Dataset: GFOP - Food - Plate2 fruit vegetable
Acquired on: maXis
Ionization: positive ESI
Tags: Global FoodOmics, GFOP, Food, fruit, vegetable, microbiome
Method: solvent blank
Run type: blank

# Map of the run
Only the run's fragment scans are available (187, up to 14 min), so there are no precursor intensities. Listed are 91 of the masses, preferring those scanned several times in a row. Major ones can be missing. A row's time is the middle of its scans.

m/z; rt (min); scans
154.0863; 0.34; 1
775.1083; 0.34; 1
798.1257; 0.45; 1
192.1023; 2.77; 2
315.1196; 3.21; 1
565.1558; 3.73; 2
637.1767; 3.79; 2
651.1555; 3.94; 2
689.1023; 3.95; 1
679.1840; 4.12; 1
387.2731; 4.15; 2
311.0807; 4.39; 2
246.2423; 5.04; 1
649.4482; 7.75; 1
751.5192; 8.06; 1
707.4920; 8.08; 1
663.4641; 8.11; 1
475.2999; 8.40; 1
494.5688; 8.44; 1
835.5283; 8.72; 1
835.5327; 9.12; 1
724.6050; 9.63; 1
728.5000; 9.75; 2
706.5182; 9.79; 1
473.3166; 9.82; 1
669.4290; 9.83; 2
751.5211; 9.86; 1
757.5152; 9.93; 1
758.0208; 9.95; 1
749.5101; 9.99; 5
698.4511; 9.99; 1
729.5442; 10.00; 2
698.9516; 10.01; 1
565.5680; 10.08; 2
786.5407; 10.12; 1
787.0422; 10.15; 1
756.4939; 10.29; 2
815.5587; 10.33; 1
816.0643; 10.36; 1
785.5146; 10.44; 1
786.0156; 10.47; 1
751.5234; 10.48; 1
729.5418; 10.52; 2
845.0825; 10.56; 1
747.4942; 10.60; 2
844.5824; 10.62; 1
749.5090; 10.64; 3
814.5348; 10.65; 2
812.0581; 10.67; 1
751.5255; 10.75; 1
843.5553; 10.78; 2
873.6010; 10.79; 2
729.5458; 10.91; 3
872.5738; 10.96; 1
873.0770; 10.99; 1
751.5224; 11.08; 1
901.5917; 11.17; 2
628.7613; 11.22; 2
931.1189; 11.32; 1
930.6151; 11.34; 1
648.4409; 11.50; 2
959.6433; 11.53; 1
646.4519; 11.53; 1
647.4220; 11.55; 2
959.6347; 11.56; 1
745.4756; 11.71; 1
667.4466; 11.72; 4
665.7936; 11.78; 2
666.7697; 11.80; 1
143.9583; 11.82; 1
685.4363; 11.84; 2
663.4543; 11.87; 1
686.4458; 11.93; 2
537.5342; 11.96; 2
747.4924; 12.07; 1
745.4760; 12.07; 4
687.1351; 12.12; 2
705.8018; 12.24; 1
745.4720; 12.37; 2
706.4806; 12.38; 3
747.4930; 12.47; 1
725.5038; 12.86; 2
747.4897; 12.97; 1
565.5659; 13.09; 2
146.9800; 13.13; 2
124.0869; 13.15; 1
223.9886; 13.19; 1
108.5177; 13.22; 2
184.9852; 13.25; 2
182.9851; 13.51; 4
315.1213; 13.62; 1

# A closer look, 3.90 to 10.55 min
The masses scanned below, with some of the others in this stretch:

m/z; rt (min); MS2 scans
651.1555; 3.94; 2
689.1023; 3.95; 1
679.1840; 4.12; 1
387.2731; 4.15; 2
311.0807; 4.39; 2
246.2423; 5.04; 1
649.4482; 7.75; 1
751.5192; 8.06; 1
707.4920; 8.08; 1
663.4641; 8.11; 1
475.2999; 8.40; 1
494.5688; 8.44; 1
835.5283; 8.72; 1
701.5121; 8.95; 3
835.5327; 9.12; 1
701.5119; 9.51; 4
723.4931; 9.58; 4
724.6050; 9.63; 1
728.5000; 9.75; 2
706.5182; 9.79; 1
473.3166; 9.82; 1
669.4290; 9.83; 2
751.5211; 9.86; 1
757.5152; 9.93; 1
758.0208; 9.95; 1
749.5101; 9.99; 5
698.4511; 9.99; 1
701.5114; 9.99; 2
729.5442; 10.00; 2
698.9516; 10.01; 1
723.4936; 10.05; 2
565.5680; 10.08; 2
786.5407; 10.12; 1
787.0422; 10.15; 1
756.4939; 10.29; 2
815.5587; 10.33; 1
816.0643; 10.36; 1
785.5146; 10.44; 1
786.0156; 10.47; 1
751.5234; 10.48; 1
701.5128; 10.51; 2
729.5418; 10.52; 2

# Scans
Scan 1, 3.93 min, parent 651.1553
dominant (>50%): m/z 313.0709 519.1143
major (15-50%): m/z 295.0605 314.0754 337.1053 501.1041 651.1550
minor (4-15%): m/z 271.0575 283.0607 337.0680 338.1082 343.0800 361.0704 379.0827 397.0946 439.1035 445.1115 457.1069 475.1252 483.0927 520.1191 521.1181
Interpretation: Likely Vitexin 6''-O-malonyl 2''-O-xyloside, O=C(O)CC(=O)OCC1OC(c2c(O)cc(O)c3c(=O)cc(-c4ccc(O)cc4)oc23)C(OC2OCC(O)C(O)C2O)C(O)C1O or a close isomer (C29H30O17, [M+H]+).
Peak assignments: m/z 283.0607 C16H11O5+; m/z 295.0605 C17H11O5+; m/z 313.0709 C17H13O6+; m/z 337.1053 C20H17O5+; m/z 343.0800 C18H15O7+; m/z 361.0704 C21H13O6+; m/z 379.0827 C21H15O7+; m/z 439.1035 C23H19O9+; m/z 445.1115 C22H21O10+; m/z 475.1252 C23H23O11+ loss of C6H8O6; m/z 483.0927 C24H19O11+ loss of C5H12O6; m/z 501.1041 C24H21O12+ loss of C5H10O5; m/z 519.1143 C24H23O13+ loss of C5H8O4; m/z 651.1550 precursor

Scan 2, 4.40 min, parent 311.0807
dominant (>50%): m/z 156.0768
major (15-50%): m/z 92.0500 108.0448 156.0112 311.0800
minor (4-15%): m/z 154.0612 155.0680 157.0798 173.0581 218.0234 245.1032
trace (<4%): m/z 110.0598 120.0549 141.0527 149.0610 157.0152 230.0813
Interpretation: [M+H]+ of C12H14N4O4S, probably Sulfadimethoxine, COc1cc(NS(=O)(=O)c2ccc(N)cc2)nc(OC)n1. Class: Benzene and substituted derivatives.
Possible structures for C12H14N4O4S [M+H]+ (probability): Sulfadimethoxine, COc1cc(NS(=O)(=O)c2ccc(N)cc2)nc(OC)n1 0.79; sulphamoprine, COc1cc(OC)nc(NS(=O)(=O)c2ccc(N)cc2)n1 0.09; Sulfadoxine, COc1ncnc(NS(=O)(=O)c2ccc(N)cc2)c1OC 0.05; something else 0.07
Peak assignments: m/z 92.0500 C6H6N+ from *c1ccc(N)cc1; m/z 108.0448 C6H6NO+; m/z 154.0612 C6H8N3O2+ from *Nc1cc(OC)nc(OC)n1; m/z 156.0112 C6H6NO2S+ from *S(=O)(=O)c1ccc(N)cc1; m/z 156.0768 C6H10N3O2+ from *Nc1cc(OC)nc(OC)n1; m/z 218.0234 C6H8N3O4S+ from *S(=O)(=O)Nc1cc(OC)nc(OC)n1; m/z 245.1032 C12H13N4O2+ loss of H2O2S; m/z 311.0800 precursor

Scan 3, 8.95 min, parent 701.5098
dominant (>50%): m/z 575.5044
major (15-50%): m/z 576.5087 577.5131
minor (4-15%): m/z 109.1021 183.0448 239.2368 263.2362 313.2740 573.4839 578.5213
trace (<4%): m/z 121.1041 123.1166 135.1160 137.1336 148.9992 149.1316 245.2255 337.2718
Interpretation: Tentatively 1-palmitoyl-2-linoleoyl-glycero-3-phosphoethanol, CCCCCC=CCC=CCCCCCCCC(=O)OC(COC(=O)CCCCCCCCCCCCCCC)COP(=O)(O)OCC or a related isomer (C39H73O8P, [M+H]+).
Peak assignments: m/z 109.1021 C8H13+; m/z 183.0448 C12H7O2+; m/z 239.2368 C16H31O+; m/z 263.2362 C18H31O+; m/z 313.2740 C19H37O3+; m/z 575.5044 C37H67O4+ loss of C2H7O4P

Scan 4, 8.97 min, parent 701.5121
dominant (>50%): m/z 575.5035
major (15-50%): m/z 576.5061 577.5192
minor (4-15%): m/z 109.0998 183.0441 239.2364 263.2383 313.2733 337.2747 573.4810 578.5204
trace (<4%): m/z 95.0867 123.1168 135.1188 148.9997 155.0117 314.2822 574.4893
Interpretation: Tentatively 1-palmitoyl-2-linoleoyl-glycero-3-phosphoethanol, CCCCCC=CCC=CCCCCCCCC(=O)OC(COC(=O)CCCCCCCCCCCCCCC)COP(=O)(O)OCC or a related isomer (C39H73O8P, [M+H]+).
Peak assignments: m/z 183.0441 C12H7O2+; m/z 239.2364 C16H31O+; m/z 263.2383 C18H31O+; m/z 313.2733 C19H37O3+; m/z 337.2747 C21H37O3+; m/z 575.5035 C37H67O4+ loss of C2H7O4P; m/z 577.5192 C37H69O4+ loss of C2H5O4P

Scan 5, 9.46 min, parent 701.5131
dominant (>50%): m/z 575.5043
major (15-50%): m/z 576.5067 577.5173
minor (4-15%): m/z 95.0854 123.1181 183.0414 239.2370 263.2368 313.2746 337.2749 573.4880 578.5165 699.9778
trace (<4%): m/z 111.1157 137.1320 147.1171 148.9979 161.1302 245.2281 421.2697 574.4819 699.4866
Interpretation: Tentatively 1-palmitoyl-2-linoleoyl-glycero-3-phosphoethanol, CCCCCC=CCC=CCCCCCCCC(=O)OC(COC(=O)CCCCCCCCCCCCCCC)COP(=O)(O)OCC or a related isomer (C39H73O8P, [M+H]+).
Peak assignments: m/z 95.0854 C7H11+; m/z 183.0414 C5H12O5P+; m/z 239.2370 C16H31O+; m/z 263.2368 C18H31O+; m/z 313.2746 C19H37O3+; m/z 337.2749 C21H37O3+; m/z 573.4880 C37H65O4+; m/z 575.5043 C37H67O4+ loss of C2H7O4P; m/z 577.5173 C37H69O4+ loss of C2H5O4P

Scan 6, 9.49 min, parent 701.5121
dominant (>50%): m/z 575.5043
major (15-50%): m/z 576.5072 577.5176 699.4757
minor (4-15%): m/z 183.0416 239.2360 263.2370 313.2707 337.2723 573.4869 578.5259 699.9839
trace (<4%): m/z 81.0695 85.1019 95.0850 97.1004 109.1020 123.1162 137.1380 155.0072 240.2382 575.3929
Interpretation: Tentatively 1-palmitoyl-2-linoleoyl-glycero-3-phosphoethanol, CCCCCC=CCC=CCCCCCCCC(=O)OC(COC(=O)CCCCCCCCCCCCCCC)COP(=O)(O)OCC or a related isomer (C39H73O8P, [M+H]+). Class: Glycerophospholipids.
Peak assignments: m/z 183.0416 C5H12O5P+; m/z 239.2360 C16H31O+; m/z 263.2370 C18H31O+; m/z 337.2723 C21H37O3+; m/z 573.4869 C37H65O4+; m/z 575.5043 C37H67O4+ loss of C2H7O4P; m/z 577.5176 C37H69O4+ loss of C2H5O4P

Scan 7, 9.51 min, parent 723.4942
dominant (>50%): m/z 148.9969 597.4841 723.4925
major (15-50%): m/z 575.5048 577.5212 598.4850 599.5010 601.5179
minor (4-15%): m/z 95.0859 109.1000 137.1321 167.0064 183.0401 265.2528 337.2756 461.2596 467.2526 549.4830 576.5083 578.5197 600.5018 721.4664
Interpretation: Tentatively 1-palmitoyl-2-linoleoyl-glycero-3-phosphoethanol, CCCCCC=CCC=CCCCCCCCC(=O)OC(COC(=O)CCCCCCCCCCCCCCC)COP(=O)(O)OCC or a related isomer (C39H73O8P, [M+Na]+). Another ion of the same compound would help confirm this.
Peak assignments: m/z 95.0859 C7H11+; m/z 137.1321 C10H17+; m/z 148.9969 C2H7NaO4P+; m/z 265.2528 C18H33O+; m/z 337.2756 C21H37O3+; m/z 467.2526 C23H41NaO6P+; m/z 577.5212 C37H69O4+ loss of C2H4NaO4P; m/z 599.5010 C37H68NaO4+ loss of C2H5O4P; m/z 601.5179 C37H70NaO4+ loss of C2H3O4P; m/z 723.4925 precursor

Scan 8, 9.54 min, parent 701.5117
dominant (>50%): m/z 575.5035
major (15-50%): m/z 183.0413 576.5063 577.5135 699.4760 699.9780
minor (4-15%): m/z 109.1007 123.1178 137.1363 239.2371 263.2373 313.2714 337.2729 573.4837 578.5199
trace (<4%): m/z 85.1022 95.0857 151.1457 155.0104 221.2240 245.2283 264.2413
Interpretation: Tentatively 1-palmitoyl-2-linoleoyl-glycero-3-phosphoethanol, CCCCCC=CCC=CCCCCCCCC(=O)OC(COC(=O)CCCCCCCCCCCCCCC)COP(=O)(O)OCC or a related isomer (C39H73O8P, [M+H]+).
Peak assignments: m/z 109.1007 C8H13+; m/z 123.1178 C9H15+; m/z 183.0413 C5H12O5P+; m/z 239.2371 C16H31O+; m/z 263.2373 C18H31O+; m/z 337.2729 C21H37O3+; m/z 575.5035 C37H67O4+ loss of C2H7O4P

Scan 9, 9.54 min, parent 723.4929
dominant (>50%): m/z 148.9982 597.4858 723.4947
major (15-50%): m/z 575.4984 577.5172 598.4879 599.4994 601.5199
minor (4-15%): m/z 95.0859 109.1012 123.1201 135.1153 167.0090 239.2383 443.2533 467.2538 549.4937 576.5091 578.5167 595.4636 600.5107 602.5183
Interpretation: Tentatively 1-palmitoyl-2-linoleoyl-glycero-3-phosphoethanol, CCCCCC=CCC=CCCCCCCCC(=O)OC(COC(=O)CCCCCCCCCCCCCCC)COP(=O)(O)OCC or a related isomer (C39H73O8P, [M+Na]+). Another ion of the same compound would help confirm this.
Peak assignments: m/z 95.0859 C7H11+; m/z 109.1012 C8H13+; m/z 148.9982 C2H7NaO4P+; m/z 167.0090 C2H9NaO5P+; m/z 239.2383 C16H31O+; m/z 467.2538 C23H41NaO6P+; m/z 599.4994 C37H68NaO4+ loss of C2H5O4P; m/z 601.5199 C37H70NaO4+ loss of C2H3O4P; m/z 723.4947 precursor

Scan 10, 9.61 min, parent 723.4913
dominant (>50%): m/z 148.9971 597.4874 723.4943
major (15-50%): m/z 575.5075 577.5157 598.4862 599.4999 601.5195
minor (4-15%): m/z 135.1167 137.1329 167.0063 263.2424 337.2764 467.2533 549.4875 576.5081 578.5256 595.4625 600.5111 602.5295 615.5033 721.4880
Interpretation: Best ion formula, uncertain: C39H73NaO8P+. Another ion of the same compound would help confirm this.
Peak assignments: m/z 135.1167 C10H15+; m/z 137.1329 C10H17+; m/z 148.9971 C2H7NaO4P+; m/z 467.2533 C23H41NaO6P+; m/z 577.5157 C35H70NaO4+ loss of C4H3O4P; m/z 599.4999 C37H68NaO4+ loss of C2H5O4P; m/z 601.5195 C37H70NaO4+ loss of C2H3O4P

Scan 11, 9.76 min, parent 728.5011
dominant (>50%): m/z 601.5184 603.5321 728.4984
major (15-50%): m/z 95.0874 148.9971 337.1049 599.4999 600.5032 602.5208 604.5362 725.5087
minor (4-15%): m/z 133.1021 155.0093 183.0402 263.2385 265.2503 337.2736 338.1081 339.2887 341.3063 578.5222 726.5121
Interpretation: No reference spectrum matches. No confident formula. Low-mass fragments fit 133.1021 C10H13+.

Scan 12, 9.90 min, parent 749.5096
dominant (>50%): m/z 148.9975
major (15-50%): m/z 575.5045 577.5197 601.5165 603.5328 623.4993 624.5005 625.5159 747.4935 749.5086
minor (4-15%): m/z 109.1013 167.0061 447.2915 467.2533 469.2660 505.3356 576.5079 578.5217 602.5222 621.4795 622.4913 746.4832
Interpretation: Ion C41H75NaO8P+, likely [M+Na]+ of C41H75O8P; structure open.
Peak assignments: m/z 109.1013 C8H13+; m/z 148.9975 C2H7NaO4P+; m/z 625.5159 C39H70NaO4+ loss of C2H5O4P; m/z 749.5086 precursor

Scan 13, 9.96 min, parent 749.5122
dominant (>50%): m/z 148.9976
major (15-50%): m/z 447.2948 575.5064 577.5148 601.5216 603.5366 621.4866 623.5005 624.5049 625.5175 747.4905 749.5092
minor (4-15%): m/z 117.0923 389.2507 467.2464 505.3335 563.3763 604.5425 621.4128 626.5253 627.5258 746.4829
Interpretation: Best ion formula, uncertain: C41H75NaO8P+.
Possible structures for C41H75O8P [M+Na]+ (probability): CCCCCC=CCC=CCC=CCCCCCCC(=O)OC(COC(=O)CCCCCCCCCCCCCCC)COP(=O)(O)OCC 0.23; CCCCCC=CCC=CCCCCCCCC(=O)OC(COC(=O)CCCCCCCC=CCCCCCCCC)COP(=O)(O)OCC 0.13; CCCCCC=CCC=CCC=CCCCCCCCCC(=O)OC(COC(=O)CCCCCCCCCCCCC)COP(=O)(O)OCC 0.04; CCC=CCC=CCC=CCCCCCCCCCC(=O)OC(COC(=O)CCCCCCCCCCCCCCC)COP(=O)(O)OCC 0.03; something else 0.57
Peak assignments: m/z 148.9976 C2H7NaO4P+; m/z 575.5064 C37H67O4+ loss of C4H8NaO4P; m/z 577.5148 C35H70NaO4+ loss of C6H5O4P; m/z 601.5216 C39H69O4+ loss of C2H6NaO4P; m/z 603.5366 C39H71O4+ loss of C2H4NaO4P; m/z 625.5175 C39H70NaO4+ loss of C2H5O4P; m/z 626.5253 C39H71NaO4+•; m/z 749.5092 precursor

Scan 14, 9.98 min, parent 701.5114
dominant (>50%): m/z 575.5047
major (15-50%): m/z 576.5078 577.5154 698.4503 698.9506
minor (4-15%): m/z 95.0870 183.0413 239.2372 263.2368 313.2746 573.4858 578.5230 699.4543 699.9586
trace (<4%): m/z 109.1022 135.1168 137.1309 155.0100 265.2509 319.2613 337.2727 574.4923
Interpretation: Ion C39H74O8P+, likely [M+H]+ of C39H73O8P; structure open.

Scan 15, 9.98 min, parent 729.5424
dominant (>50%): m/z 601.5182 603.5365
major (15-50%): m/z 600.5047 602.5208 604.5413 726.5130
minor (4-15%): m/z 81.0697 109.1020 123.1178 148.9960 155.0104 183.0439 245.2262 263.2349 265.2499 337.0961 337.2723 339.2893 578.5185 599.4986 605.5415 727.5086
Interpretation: Tentatively CCCCCC=CCC=CCCCCCCCC(=O)OC(COC(=O)CCCCCCCCCCCCCCCCC)COP(=O)(O)OCC or a related isomer (C41H77O8P, [M+H]+).
Peak assignments: m/z 81.0697 C6H9+; m/z 109.1020 C8H13+; m/z 123.1178 C9H15+; m/z 155.0104 C3H8O5P+; m/z 183.0439 C12H7O2+; m/z 245.2262 C18H29+; m/z 337.2723 C21H37O3+; m/z 339.2893 C21H39O3+; m/z 601.5182 C39H69O4+; m/z 603.5365 C39H71O4+ loss of C2H7O4P

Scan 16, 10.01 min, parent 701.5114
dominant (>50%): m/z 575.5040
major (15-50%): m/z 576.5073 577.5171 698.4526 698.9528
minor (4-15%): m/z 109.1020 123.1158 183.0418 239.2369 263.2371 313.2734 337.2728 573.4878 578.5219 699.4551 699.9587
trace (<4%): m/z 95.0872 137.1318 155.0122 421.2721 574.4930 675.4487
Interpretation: Ion C39H74O8P+, likely [M+H]+ of C39H73O8P; structure open. Class: Glycerophospholipids.
Peak assignments: m/z 109.1020 C8H13+; m/z 183.0418 C5H12O5P+; m/z 239.2369 C16H31O+; m/z 263.2371 C18H31O+; m/z 313.2734 C19H37O3+; m/z 337.2728 C21H37O3+; m/z 573.4878 C37H65O4+; m/z 575.5040 C37H67O4+ loss of C2H7O4P; m/z 577.5171 C37H69O4+ loss of C2H5O4P

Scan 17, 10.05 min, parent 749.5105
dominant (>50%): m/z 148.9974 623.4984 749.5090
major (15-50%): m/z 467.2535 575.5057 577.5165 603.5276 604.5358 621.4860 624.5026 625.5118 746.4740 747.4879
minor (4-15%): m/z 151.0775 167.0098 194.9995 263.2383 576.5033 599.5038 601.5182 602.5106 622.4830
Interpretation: Ion C41H75NaO8P+, likely [M+Na]+ of C41H75O8P; structure open.
Peak assignments: m/z 148.9974 C2H7NaO4P+; m/z 263.2383 C18H31O+; m/z 575.5057 C37H67O4+ loss of C4H8NaO4P; m/z 749.5090 precursor

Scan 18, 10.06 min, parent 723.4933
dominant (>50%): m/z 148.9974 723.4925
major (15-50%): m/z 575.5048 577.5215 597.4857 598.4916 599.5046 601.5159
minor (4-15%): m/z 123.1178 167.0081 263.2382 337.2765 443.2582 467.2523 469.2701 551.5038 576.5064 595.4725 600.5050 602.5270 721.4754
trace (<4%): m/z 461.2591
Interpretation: Tentatively CCCCCC=CCC=CCCCCCCCC(=O)OCC(COP(=O)(O)OCC)OC(=O)CCCCCCCCCCCCCCC or a related isomer (C39H73O8P, [M+Na]+). Another ion of the same compound would help confirm this.
Peak assignments: m/z 123.1178 C9H15+; m/z 148.9974 C2H7NaO4P+; m/z 167.0081 C2H9NaO5P+; m/z 263.2382 C18H31O+; m/z 443.2582 C23H40O6P+; m/z 467.2523 C23H41NaO6P+; m/z 577.5215 C37H69O4+ loss of C2H4NaO4P; m/z 599.5046 C37H68NaO4+ loss of C2H5O4P; m/z 601.5159 C37H70NaO4+ loss of C2H3O4P; m/z 723.4925 precursor

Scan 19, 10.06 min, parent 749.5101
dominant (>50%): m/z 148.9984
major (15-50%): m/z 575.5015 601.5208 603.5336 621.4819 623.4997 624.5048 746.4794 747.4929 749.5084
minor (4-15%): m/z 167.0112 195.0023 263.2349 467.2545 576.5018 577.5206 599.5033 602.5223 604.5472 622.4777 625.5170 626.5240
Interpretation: Ion C41H75NaO8P+, likely [M+Na]+ of C41H75O8P; structure open.
Peak assignments: m/z 148.9984 C2H7NaO4P+; m/z 195.0023 C3H9NaO6P+; m/z 263.2349 C16H32NaO+; m/z 577.5206 C37H69O4+ loss of C4H6NaO4P; m/z 601.5208 C39H69O4+ loss of C2H6NaO4P; m/z 625.5170 C39H70NaO4+ loss of C2H5O4P; m/z 749.5084 precursor

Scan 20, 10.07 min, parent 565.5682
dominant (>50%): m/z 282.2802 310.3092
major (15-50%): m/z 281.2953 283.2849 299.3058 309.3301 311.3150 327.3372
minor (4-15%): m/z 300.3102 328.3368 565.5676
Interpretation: Tentatively N-[2-(hexadecanoylamino)ethyl]octadecanamide, CCCCCCCCCCCCCCCCCC(=O)NCCNC(=O)CCCCCCCCCCCCCCC or a related isomer (C36H72N2O2, [M+H]+).
Possible structures for C36H72N2O2 [M+H]+ (probability): N-[2-(hexadecanoylamino)ethyl]octadecanamide, CCCCCCCCCCCCCCCCCC(=O)NCCNC(=O)CCCCCCCCCCCCCCC 0.43; something else 0.57
Peak assignments: m/z 281.2953 C18H37N2+; m/z 282.2802 C18H36NO+; m/z 299.3058 C18H39N2O+; m/z 310.3092 C20H40NO+; m/z 327.3372 C20H43N2O+; m/z 565.5676 precursor

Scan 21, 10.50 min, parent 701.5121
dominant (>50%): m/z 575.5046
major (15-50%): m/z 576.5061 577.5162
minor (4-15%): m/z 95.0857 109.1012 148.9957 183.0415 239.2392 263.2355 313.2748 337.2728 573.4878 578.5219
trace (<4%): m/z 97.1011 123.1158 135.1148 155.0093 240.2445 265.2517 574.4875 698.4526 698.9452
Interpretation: Tentatively 1-palmitoyl-2-linoleoyl-glycero-3-phosphoethanol, CCCCCC=CCC=CCCCCCCCC(=O)OC(COC(=O)CCCCCCCCCCCCCCC)COP(=O)(O)OCC or a related isomer (C39H73O8P, [M+H]+).
Peak assignments: m/z 95.0857 C7H11+; m/z 109.1012 C8H13+; m/z 183.0415 C5H12O5P+; m/z 263.2355 C18H31O+; m/z 313.2748 C19H37O3+; m/z 337.2728 C21H37O3+; m/z 573.4878 C37H65O4+; m/z 575.5046 C37H67O4+ loss of C2H7O4P; m/z 577.5162 C37H69O4+ loss of C2H5O4P

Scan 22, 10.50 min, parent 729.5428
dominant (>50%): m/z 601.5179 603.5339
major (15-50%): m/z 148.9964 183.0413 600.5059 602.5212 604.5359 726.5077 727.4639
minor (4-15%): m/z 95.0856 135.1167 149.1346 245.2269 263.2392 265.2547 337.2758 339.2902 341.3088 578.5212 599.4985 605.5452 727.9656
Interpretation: Ion C41H78O8P+, likely [M+H]+ of C41H77O8P; structure open.
Peak assignments: m/z 95.0856 C7H11+; m/z 135.1167 C10H15+; m/z 183.0413 C5H12O5P+; m/z 245.2269 C18H29+; m/z 337.2758 C21H37O3+; m/z 339.2902 C21H39O3+; m/z 601.5179 C39H69O4+; m/z 603.5339 C39H71O4+ loss of C2H7O4P

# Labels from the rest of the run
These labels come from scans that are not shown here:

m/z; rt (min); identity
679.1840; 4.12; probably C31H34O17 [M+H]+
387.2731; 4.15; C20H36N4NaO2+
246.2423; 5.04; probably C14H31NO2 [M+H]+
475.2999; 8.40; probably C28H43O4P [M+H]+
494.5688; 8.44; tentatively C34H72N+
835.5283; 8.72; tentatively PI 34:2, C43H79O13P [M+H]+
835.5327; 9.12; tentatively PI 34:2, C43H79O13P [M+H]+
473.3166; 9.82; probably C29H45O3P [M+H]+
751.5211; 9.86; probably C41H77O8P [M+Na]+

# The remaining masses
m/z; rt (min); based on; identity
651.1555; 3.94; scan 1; likely Vitexin 6''-O-malonyl 2''-O-xyloside or an isomer, C29H30O17 [M+H]+
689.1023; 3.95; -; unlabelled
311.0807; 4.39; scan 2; likely Sulfadimethoxine, C12H14N4O4S [M+H]+, often an added standard
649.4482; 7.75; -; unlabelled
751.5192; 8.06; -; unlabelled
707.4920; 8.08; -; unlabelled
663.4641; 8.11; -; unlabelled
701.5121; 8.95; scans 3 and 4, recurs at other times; tentatively 1-palmitoyl-2-linoleoyl-glycero-3-phosphoethanol or an isomer, C39H73O8P [M+H]+ (perhaps background, or a peak's tail)
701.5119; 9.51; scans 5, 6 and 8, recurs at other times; tentatively 1-palmitoyl-2-linoleoyl-glycero-3-phosphoethanol or an isomer, C39H73O8P [M+H]+ (perhaps background, or a peak's tail)
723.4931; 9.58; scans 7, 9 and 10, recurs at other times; tentatively 1-palmitoyl-2-linoleoyl-glycero-3-phosphoethanol or an isomer, C39H73O8P [M+Na]+ (perhaps background, or a peak's tail)
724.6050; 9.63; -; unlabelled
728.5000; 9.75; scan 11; unlabelled
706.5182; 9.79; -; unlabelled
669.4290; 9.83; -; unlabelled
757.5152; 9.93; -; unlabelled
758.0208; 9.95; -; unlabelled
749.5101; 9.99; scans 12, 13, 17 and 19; probably C41H75O8P [M+Na]+
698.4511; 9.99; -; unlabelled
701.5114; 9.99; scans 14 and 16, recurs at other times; probably C39H73O8P [M+H]+ (perhaps background, or a peak's tail)
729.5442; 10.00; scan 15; tentatively CCCCCC=CCC=CCCCCCCCC(=O)OC(COC(=O)CCCCCCCCCCCCCCCCC)COP(=O)(O)OCC or an isomer, C41H77O8P [M+H]+
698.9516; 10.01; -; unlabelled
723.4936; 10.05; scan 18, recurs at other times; tentatively CCCCCC=CCC=CCCCCCCCC(=O)OCC(COP(=O)(O)OCC)OC(=O)CCCCCCCCCCCCCCC or an isomer, C39H73O8P [M+Na]+ (perhaps background, or a peak's tail)
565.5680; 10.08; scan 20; tentatively N-[2-(hexadecanoylamino)ethyl]octadecanamide or an isomer, C36H72N2O2 [M+H]+, usually a lab contaminant
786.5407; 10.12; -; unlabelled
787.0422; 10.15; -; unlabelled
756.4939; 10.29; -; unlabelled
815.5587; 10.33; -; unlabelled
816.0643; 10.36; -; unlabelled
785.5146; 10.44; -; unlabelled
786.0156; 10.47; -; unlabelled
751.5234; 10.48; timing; probably [M+Na]+ of the molecule that gives 729.5418 (C41H77O8P)
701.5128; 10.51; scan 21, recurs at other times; tentatively 1-palmitoyl-2-linoleoyl-glycero-3-phosphoethanol or an isomer, C39H73O8P [M+H]+ (perhaps background, or a peak's tail)
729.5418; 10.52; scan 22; probably C41H77O8P [M+H]+

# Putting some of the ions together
- At 10.52 min, 2 masses probably come from one molecule, C41H77O8P: 729.5418 [M+H]+ and 751.5234 [M+Na]+.